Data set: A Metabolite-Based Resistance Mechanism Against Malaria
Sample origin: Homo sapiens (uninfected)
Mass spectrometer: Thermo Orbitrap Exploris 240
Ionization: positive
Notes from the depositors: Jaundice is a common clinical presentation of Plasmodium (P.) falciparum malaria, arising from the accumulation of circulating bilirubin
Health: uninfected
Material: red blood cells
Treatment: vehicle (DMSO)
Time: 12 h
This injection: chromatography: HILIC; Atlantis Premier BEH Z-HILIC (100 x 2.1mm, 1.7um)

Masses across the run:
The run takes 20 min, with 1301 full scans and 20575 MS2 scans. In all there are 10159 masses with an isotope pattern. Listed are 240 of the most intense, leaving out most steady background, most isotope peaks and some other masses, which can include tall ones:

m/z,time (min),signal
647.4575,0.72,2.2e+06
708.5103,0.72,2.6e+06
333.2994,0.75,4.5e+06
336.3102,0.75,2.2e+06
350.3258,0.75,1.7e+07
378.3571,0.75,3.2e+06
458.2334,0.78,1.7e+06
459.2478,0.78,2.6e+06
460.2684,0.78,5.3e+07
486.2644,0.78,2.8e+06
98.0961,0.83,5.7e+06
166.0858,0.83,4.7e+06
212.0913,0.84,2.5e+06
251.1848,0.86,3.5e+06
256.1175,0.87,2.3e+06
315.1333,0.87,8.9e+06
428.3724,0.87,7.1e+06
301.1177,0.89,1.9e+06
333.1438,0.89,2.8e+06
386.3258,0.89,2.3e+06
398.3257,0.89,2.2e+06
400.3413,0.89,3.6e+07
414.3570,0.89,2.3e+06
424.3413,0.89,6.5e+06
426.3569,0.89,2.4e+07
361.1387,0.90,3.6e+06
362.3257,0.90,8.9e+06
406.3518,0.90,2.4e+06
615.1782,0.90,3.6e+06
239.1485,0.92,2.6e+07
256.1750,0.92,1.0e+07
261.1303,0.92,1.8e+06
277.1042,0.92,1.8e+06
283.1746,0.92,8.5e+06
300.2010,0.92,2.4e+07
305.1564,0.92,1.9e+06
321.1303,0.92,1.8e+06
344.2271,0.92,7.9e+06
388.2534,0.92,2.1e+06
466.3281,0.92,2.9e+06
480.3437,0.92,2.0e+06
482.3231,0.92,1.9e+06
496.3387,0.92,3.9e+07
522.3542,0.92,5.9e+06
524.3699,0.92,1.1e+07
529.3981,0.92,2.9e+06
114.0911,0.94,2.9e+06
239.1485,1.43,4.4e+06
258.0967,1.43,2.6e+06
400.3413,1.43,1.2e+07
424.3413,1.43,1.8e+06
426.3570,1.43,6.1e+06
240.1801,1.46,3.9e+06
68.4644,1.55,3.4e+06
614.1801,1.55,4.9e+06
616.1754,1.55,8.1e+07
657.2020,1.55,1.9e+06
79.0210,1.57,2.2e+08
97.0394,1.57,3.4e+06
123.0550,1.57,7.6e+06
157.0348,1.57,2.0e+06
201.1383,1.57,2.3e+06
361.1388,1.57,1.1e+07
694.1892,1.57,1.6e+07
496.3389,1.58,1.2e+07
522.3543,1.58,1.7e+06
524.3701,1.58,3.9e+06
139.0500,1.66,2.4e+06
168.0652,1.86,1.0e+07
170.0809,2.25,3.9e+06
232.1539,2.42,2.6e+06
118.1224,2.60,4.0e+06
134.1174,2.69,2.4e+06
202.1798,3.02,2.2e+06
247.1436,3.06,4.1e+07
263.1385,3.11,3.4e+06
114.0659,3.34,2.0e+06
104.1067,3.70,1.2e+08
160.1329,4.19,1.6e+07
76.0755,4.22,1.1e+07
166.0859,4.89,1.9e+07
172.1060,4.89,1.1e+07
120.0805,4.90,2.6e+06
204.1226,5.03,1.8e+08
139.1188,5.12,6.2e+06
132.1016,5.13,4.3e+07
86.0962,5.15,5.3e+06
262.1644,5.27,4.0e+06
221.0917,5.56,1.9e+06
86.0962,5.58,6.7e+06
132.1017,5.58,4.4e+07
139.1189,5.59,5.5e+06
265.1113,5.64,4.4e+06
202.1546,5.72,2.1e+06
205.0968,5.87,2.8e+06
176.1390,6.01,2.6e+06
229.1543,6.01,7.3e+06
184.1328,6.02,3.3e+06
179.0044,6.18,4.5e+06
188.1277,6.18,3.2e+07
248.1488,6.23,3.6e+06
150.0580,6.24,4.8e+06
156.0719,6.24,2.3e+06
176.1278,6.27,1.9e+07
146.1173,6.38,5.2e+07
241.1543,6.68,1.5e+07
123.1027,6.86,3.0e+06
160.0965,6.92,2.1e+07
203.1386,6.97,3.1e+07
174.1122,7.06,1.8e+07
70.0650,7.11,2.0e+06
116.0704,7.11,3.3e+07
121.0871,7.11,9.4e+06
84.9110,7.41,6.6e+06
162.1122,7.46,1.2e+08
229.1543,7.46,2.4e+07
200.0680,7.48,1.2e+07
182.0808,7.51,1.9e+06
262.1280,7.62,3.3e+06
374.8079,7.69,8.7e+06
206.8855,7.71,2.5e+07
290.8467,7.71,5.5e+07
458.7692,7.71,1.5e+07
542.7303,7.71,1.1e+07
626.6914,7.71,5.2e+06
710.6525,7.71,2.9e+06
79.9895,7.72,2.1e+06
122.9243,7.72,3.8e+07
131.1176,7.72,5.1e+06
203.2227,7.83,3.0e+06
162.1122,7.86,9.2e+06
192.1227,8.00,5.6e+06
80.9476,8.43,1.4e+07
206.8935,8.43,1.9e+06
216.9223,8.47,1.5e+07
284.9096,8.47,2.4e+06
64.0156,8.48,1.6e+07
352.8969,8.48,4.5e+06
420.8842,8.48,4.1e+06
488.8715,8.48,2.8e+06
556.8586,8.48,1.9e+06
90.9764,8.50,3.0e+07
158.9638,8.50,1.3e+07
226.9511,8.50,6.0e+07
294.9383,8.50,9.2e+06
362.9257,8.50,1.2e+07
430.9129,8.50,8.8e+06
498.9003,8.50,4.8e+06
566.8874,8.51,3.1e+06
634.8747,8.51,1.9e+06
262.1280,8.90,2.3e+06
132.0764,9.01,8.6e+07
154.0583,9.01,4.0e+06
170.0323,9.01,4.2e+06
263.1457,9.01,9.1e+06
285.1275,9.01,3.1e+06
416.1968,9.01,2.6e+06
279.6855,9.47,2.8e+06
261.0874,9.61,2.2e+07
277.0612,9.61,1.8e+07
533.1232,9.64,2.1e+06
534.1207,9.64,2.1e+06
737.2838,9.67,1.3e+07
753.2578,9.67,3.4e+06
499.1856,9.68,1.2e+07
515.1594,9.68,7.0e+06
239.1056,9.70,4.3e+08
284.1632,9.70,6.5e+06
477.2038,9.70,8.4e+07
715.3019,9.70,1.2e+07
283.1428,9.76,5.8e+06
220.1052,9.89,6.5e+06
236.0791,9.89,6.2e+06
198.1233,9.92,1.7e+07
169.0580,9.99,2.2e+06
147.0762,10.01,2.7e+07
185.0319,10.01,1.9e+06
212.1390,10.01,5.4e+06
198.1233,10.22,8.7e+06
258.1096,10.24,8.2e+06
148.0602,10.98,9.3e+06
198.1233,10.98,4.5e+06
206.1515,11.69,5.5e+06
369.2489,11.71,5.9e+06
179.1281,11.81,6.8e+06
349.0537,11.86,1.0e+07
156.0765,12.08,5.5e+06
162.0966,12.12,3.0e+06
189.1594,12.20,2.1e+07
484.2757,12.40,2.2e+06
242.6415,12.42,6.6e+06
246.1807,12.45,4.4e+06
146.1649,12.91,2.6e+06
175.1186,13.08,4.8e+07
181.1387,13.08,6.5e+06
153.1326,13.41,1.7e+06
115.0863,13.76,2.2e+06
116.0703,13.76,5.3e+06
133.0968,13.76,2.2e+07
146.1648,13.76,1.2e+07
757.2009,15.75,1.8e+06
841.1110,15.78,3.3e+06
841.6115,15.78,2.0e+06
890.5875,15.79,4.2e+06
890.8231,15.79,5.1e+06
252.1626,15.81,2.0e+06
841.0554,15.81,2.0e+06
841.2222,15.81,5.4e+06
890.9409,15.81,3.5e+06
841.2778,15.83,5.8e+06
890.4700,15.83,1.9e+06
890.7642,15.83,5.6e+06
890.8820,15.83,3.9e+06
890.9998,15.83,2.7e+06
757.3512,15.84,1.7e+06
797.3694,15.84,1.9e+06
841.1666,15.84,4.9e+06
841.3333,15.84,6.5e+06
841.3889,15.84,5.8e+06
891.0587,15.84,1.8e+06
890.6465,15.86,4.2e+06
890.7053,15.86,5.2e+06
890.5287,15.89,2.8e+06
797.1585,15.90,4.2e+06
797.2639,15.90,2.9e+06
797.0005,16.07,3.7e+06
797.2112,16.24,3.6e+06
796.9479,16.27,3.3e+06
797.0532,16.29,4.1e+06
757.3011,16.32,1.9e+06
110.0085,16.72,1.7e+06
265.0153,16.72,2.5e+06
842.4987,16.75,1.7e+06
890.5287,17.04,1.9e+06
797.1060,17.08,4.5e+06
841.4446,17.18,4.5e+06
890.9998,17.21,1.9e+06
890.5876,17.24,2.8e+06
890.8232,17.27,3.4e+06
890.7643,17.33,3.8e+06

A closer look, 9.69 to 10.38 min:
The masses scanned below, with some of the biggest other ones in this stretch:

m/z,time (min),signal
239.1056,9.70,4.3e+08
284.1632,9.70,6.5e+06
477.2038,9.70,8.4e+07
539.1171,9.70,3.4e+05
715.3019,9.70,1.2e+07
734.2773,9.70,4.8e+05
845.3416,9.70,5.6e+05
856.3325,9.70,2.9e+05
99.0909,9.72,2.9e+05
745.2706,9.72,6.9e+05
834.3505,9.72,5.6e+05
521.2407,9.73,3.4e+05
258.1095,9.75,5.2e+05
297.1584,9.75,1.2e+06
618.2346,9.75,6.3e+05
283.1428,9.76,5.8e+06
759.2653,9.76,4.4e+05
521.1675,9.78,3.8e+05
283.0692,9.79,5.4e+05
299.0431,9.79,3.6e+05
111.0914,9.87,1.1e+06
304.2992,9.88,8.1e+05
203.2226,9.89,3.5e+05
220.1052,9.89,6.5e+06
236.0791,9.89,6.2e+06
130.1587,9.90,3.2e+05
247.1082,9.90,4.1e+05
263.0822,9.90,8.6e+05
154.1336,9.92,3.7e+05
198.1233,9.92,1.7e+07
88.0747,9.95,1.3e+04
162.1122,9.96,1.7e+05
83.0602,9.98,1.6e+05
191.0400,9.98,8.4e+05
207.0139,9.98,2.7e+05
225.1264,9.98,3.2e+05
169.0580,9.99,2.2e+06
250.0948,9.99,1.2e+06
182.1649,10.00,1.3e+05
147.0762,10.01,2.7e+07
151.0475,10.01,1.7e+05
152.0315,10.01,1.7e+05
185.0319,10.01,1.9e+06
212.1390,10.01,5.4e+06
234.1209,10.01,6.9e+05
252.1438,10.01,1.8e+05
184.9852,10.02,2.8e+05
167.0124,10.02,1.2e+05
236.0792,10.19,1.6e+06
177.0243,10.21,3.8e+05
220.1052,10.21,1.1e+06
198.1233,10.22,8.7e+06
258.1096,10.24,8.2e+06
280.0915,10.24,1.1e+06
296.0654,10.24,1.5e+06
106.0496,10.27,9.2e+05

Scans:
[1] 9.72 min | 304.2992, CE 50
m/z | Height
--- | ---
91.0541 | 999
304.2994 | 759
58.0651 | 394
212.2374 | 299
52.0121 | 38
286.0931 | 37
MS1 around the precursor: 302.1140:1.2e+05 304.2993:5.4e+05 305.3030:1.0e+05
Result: Benzododecinium, CCCCCCCCCCCC[N+](C)(C)Cc1ccccc1 or a close isomer (C21H38N, [M]+). (p = 0.97). Class: Benzene and substituted derivatives.
Fragment ions: 58.0651 C3H8N+; 91.0541 C7H7+; 212.2374 C14H30N+; 304.2994 C21H38N+ (precursor)

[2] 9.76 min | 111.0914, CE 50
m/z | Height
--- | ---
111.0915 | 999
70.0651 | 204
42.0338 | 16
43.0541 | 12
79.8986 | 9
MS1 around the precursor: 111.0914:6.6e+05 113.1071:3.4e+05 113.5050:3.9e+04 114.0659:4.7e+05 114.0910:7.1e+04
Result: Composition C6H11N2+; not identified further. (p = 0.99).
Fragment ions: 42.0338 C2H4N+; 43.0541 C3H7+; 70.0651 C4H8N+; 111.0915 C6H11N2+ (precursor)

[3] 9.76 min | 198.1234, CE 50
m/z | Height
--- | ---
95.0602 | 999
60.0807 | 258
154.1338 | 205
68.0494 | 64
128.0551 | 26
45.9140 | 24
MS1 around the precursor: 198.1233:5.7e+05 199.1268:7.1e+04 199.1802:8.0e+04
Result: Composition C9H16N3O2+; not identified further. (p = 1.00). Class: Carboxylic acids and derivatives.
Fragment ions: 60.0807 C3H10N+; 68.0494 C4H6N+; 95.0602 C5H7N2+; 154.1338 C8H16N3+

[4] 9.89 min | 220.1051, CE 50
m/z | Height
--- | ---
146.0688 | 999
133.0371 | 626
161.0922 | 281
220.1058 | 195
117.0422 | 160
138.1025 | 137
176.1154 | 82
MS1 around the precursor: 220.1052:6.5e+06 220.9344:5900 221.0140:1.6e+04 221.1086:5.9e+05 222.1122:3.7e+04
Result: Comes out with scan 3, and together they fit one molecule, C9H15N3O2, as [M+H]+ there and [M+Na]+ here. [M+Na]+ of C9H15N3O2; best candidate, uncertain: Hercynine, C[N+](C)(C)C(Cc1cnc[nH]1)C(=O)[O-]. (p = 0.58). Class: Carboxylic acids and derivatives.
Possible structures for C9H15N3O2 [M+Na]+ (probability): 58% Hercynine, C[N+](C)(C)C(Cc1cnc[nH]1)C(=O)[O-]; 42% not listed
Fragment ions: 117.0422 C5H6N2Na+; 133.0371 C5H6N2NaO+; 138.1025 C7H12N3+; 146.0688 C6H9N3Na+; 176.1154 C8H15N3Na+; 220.1058 C9H15N3NaO2+ (precursor)

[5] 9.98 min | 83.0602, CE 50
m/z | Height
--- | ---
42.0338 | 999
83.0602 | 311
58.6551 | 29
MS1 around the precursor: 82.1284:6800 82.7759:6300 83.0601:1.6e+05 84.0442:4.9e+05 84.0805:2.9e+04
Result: Composition C4H7N2+; not identified further. A better scan would help confirm this. (p = 0.98).
Fragment ions: 42.0338 C2H4N+; 83.0602 C4H7N2+ (precursor)

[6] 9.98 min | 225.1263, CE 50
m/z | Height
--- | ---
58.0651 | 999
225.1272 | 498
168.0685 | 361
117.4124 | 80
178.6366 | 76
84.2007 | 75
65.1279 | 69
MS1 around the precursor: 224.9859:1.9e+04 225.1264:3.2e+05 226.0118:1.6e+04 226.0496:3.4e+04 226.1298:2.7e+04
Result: Composition C8H21N2O3S+; not identified further. (p = 0.99).
Fragment ions: 58.0651 C3H8N+; 168.0685 C5H14NO3S+; 225.1272 C8H21N2O3S+ (precursor)

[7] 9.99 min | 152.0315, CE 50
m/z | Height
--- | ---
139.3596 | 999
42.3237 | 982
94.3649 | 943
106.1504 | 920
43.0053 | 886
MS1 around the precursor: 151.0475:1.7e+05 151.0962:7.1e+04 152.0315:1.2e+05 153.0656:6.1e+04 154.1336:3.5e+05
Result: Ion formula probably C5H7NNaO3+. Another ion of the same compound would help confirm this. Much of the strong signal is not assigned to this ion.

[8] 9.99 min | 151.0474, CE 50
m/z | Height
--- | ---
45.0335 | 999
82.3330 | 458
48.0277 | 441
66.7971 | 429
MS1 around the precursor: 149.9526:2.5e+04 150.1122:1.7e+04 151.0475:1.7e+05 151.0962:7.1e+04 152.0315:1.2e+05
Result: Ion formula probably C5H8N2NaO2+. Another ion of the same compound would help confirm this. Much of the strong signal is not assigned to this ion.

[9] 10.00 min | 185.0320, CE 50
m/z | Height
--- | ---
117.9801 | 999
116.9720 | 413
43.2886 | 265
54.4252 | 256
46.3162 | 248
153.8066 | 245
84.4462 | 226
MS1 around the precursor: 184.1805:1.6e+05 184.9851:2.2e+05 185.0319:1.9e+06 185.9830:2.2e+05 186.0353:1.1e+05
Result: Reads as inorganic or metal-containing ion. A better scan would help confirm this. (p = 0.78)

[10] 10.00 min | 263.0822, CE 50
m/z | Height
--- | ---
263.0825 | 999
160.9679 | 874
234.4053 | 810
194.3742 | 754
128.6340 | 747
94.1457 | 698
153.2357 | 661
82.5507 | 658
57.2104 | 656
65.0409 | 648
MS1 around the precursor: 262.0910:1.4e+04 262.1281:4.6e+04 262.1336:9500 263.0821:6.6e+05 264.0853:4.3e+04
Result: Composition C8H20KN2O3S+; not identified further. Another ion of the same compound would help confirm this. Much of the strong signal is not assigned to this ion.

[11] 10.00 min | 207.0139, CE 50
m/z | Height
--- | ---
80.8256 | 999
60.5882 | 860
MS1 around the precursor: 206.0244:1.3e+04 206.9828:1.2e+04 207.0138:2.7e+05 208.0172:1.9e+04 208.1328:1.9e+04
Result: Ion formula probably C5H9KN2NaO3+. Another ion of the same compound would help confirm this. Much of the strong signal is not assigned to this ion.

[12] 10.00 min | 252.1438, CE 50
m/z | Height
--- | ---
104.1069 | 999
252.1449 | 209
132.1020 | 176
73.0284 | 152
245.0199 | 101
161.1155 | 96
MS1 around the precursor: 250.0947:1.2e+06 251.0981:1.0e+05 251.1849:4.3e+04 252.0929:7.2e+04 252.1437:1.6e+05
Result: Ion formula probably C10H22NO6+. A better scan would help confirm this. (p = 0.77).
Fragment ions: 73.0284 C3H5O2+; 104.1069 C5H14NO+; 132.1020 C6H14NO2+; 252.1449 C10H22NO6+ (precursor)

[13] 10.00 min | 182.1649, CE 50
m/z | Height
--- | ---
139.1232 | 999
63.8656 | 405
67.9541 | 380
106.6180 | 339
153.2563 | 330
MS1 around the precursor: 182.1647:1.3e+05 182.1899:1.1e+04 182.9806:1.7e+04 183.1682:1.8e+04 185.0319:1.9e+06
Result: Composition C10H20N3+; not identified further. A better scan would help confirm this. Much of the strong signal is not assigned to this ion.

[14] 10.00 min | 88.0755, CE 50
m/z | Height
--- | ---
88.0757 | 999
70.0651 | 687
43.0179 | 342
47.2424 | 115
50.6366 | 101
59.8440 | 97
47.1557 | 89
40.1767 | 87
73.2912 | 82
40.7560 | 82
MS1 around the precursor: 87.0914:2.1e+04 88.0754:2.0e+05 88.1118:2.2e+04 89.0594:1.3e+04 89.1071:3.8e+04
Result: Composition C4H10NO+; not identified further. May be an in-source fragment. (p = 1.00).
Fragment ions: 43.0179 C2H3O+; 70.0651 C4H8N+; 88.0757 C4H10NO+ (precursor)

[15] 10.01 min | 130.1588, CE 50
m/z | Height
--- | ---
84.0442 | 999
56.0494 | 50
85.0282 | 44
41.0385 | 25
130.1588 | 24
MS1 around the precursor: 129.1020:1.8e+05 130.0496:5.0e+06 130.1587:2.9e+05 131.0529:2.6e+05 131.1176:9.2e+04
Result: Ion formula probably C8H20N+. Much of the strong signal is not assigned to this ion. The spectrum may be mixed.

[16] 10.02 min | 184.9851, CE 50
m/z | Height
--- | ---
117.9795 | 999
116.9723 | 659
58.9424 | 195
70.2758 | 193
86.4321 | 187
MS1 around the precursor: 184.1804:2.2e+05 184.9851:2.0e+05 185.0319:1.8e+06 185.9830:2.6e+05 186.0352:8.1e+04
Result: Reads as inorganic or metal-containing ion. A better scan would help confirm this. (p = 0.78) The spectrum may be mixed.

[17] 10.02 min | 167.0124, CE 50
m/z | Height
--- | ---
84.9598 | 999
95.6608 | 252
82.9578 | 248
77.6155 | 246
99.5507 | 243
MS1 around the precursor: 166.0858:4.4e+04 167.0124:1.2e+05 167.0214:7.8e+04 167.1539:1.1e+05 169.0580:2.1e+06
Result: Reads as inorganic or metal-containing ion. A better scan would help confirm this. (p = 0.78) The spectrum may be mixed.

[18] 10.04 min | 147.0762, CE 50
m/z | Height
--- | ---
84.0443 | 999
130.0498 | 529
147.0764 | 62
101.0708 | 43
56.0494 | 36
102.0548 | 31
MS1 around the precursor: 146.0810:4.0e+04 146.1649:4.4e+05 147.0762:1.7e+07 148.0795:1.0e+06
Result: Neutral formula C5H10N2O3 ([M+H]+); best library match Glutamine, SMILES OC(=N)CCC(N)C(=O)O. (Organic acids and derivatives > Carboxylic acids and derivatives).
Fragment ions: 56.0494 C3H6N+; 84.0443 C4H6NO+; 101.0708 C4H9N2O+; 102.0548 C4H8NO2+; 130.0498 C5H8NO3+; 147.0764 C5H11N2O3+ (precursor)

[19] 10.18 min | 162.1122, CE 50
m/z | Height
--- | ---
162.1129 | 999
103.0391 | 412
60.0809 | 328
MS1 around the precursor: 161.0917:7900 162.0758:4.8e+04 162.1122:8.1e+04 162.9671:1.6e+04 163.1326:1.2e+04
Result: Composition C7H16NO3+; not identified further. A better scan would help confirm this. (p = 0.98).
Fragment ions: 60.0809 C3H10N+; 103.0391 C4H7O3+; 162.1129 C7H16NO3+ (precursor)

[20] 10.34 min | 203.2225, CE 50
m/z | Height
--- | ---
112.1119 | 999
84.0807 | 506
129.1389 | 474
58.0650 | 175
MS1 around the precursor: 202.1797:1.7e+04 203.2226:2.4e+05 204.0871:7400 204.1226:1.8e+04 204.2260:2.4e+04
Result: Spermine, NCCCNCCCCNCCCN; C10H26N4, [M+H]+. No standard was run. (p = 0.93). Class: Organonitrogen compounds.
Possible structures for C10H26N4 [M+H]+ (probability): 93% Spermine, NCCCNCCCCNCCCN; 7% not listed
Fragment ions: 58.0650 C3H8N+; 84.0807 C5H10N+; 129.1389 C7H17N2+

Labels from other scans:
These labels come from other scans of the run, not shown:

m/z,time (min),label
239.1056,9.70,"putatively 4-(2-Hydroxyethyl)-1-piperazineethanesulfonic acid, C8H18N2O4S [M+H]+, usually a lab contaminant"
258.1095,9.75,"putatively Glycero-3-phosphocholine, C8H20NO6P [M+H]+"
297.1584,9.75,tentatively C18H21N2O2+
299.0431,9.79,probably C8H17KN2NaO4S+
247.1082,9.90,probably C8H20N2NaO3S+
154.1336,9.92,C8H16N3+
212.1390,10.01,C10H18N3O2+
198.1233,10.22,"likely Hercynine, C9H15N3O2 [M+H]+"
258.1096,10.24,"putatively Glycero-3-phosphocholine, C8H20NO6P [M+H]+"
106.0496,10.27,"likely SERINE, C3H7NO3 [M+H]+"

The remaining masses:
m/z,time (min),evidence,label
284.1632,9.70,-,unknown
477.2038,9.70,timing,"probably [2M+H]+ of the molecule that gives 239.1056 (C8H18N2O4S), usually a lab contaminant"
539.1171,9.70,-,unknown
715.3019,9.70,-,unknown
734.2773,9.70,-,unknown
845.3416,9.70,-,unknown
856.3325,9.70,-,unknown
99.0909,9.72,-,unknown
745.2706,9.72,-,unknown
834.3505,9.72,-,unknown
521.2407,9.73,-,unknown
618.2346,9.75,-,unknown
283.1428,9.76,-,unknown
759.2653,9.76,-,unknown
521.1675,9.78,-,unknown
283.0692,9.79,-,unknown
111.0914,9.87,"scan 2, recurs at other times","C6H11N2+ (perhaps background, or a peak's tail)"
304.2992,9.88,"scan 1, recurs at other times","Benzododecinium or an isomer, C21H38N [M]+, usually a lab contaminant (perhaps background, or a peak's tail)"
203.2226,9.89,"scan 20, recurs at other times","Spermine, C10H26N4 [M+H]+ (perhaps background, or a peak's tail)"
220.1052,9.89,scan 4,"tentatively Hercynine, C9H15N3O2 [M+Na]+"
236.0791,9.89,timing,probably [M+K]+ of the molecule that gives 220.1052 (tentatively Hercynine)
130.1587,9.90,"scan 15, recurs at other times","tentatively C8H20N+ (the spectrum may be mixed) (perhaps background, or a peak's tail)"
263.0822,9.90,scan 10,probably C8H20KN2O3S+ (the spectrum may be mixed)
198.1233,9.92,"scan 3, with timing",probably [M+H]+ of the molecule that gives 220.1052 (tentatively Hercynine)
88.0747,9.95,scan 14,C4H10NO+
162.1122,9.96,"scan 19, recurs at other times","probably C7H16NO3+ (perhaps background, or a peak's tail)"
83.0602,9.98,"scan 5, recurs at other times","probably C4H7N2+ (perhaps background, or a peak's tail)"
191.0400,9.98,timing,probably [M+2Na-H]+ of the molecule that gives 147.0762 (putatively Glutamine)
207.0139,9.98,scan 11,tentatively C5H9KN2NaO3+ (the spectrum may be mixed)
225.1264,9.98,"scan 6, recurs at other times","C8H21N2O3S+ (perhaps background, or a peak's tail)"
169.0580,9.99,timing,probably [M+Na]+ of the molecule that gives 147.0762 (putatively Glutamine)
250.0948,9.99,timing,probably [M+K]+ of the molecule that gives 212.1390 (C10H17N3O2)
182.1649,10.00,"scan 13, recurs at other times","probably C10H20N3+ (the spectrum may be mixed) (perhaps background, or a peak's tail)"
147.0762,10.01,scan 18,"putatively Glutamine, C5H10N2O3 [M+H]+"
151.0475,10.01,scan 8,tentatively C5H8N2NaO2+ (the spectrum may be mixed)
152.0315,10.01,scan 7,tentatively C5H7NNaO3+ (the spectrum may be mixed)
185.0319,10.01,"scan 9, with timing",probably [M+K]+ of the molecule that gives 147.0762 (putatively Glutamine)
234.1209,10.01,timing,probably [M+Na]+ of the molecule that gives 212.1390 (C10H17N3O2)
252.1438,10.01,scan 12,tentatively C10H22NO6+
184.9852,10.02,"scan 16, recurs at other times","probably an inorganic or metal-containing ion (perhaps background, or a peak's tail)"
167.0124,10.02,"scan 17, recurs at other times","probably an inorganic or metal-containing ion (perhaps background, or a peak's tail)"
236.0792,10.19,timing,probably [M+K]+ of the molecule that gives 198.1233 (likely Hercynine)
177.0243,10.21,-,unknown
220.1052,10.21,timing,probably [M+Na]+ of the molecule that gives 198.1233 (likely Hercynine)
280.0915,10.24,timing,probably [M+Na]+ of the molecule that gives 258.1096 (putatively Glycero-3-phosphocholine)
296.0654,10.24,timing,probably [M+K]+ of the molecule that gives 258.1096 (putatively Glycero-3-phosphocholine)

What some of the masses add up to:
- At 9.70 min, 2 masses probably come from one molecule, putatively 4-(2-Hydroxyethyl)-1-piperazineethanesulfonic acid (C8H18N2O4S), usually a lab contaminant: 239.1056 [M+H]+ and 477.2038 [2M+H]+.
- At 9.89 min, 3 masses probably come from one molecule, tentatively Hercynine (C9H15N3O2): 220.1052 [M+Na]+, 198.1233 [M+H]+ and 236.0791 [M+K]+.
- At 10.01 min, 4 masses probably come from one molecule, putatively Glutamine (C5H10N2O3): 147.0762 [M+H]+, 169.0580 [M+Na]+, 185.0319 [M+K]+ and 191.0400 [M+2Na-H]+.
- At 10.01 min, 3 masses probably come from one molecule, C10H17N3O2: 212.1390 [M+H]+, 234.1209 [M+Na]+ and 250.0948 [M+K]+.
- At 10.22 min, 3 masses probably come from one molecule, likely Hercynine (C9H15N3O2): 198.1233 [M+H]+, 220.1052 [M+Na]+ and 236.0792 [M+K]+.
- At 10.24 min, 3 masses probably come from one molecule, putatively Glycero-3-phosphocholine (C8H20NO6P): 258.1096 [M+H]+, 280.0915 [M+Na]+ and 296.0654 [M+K]+.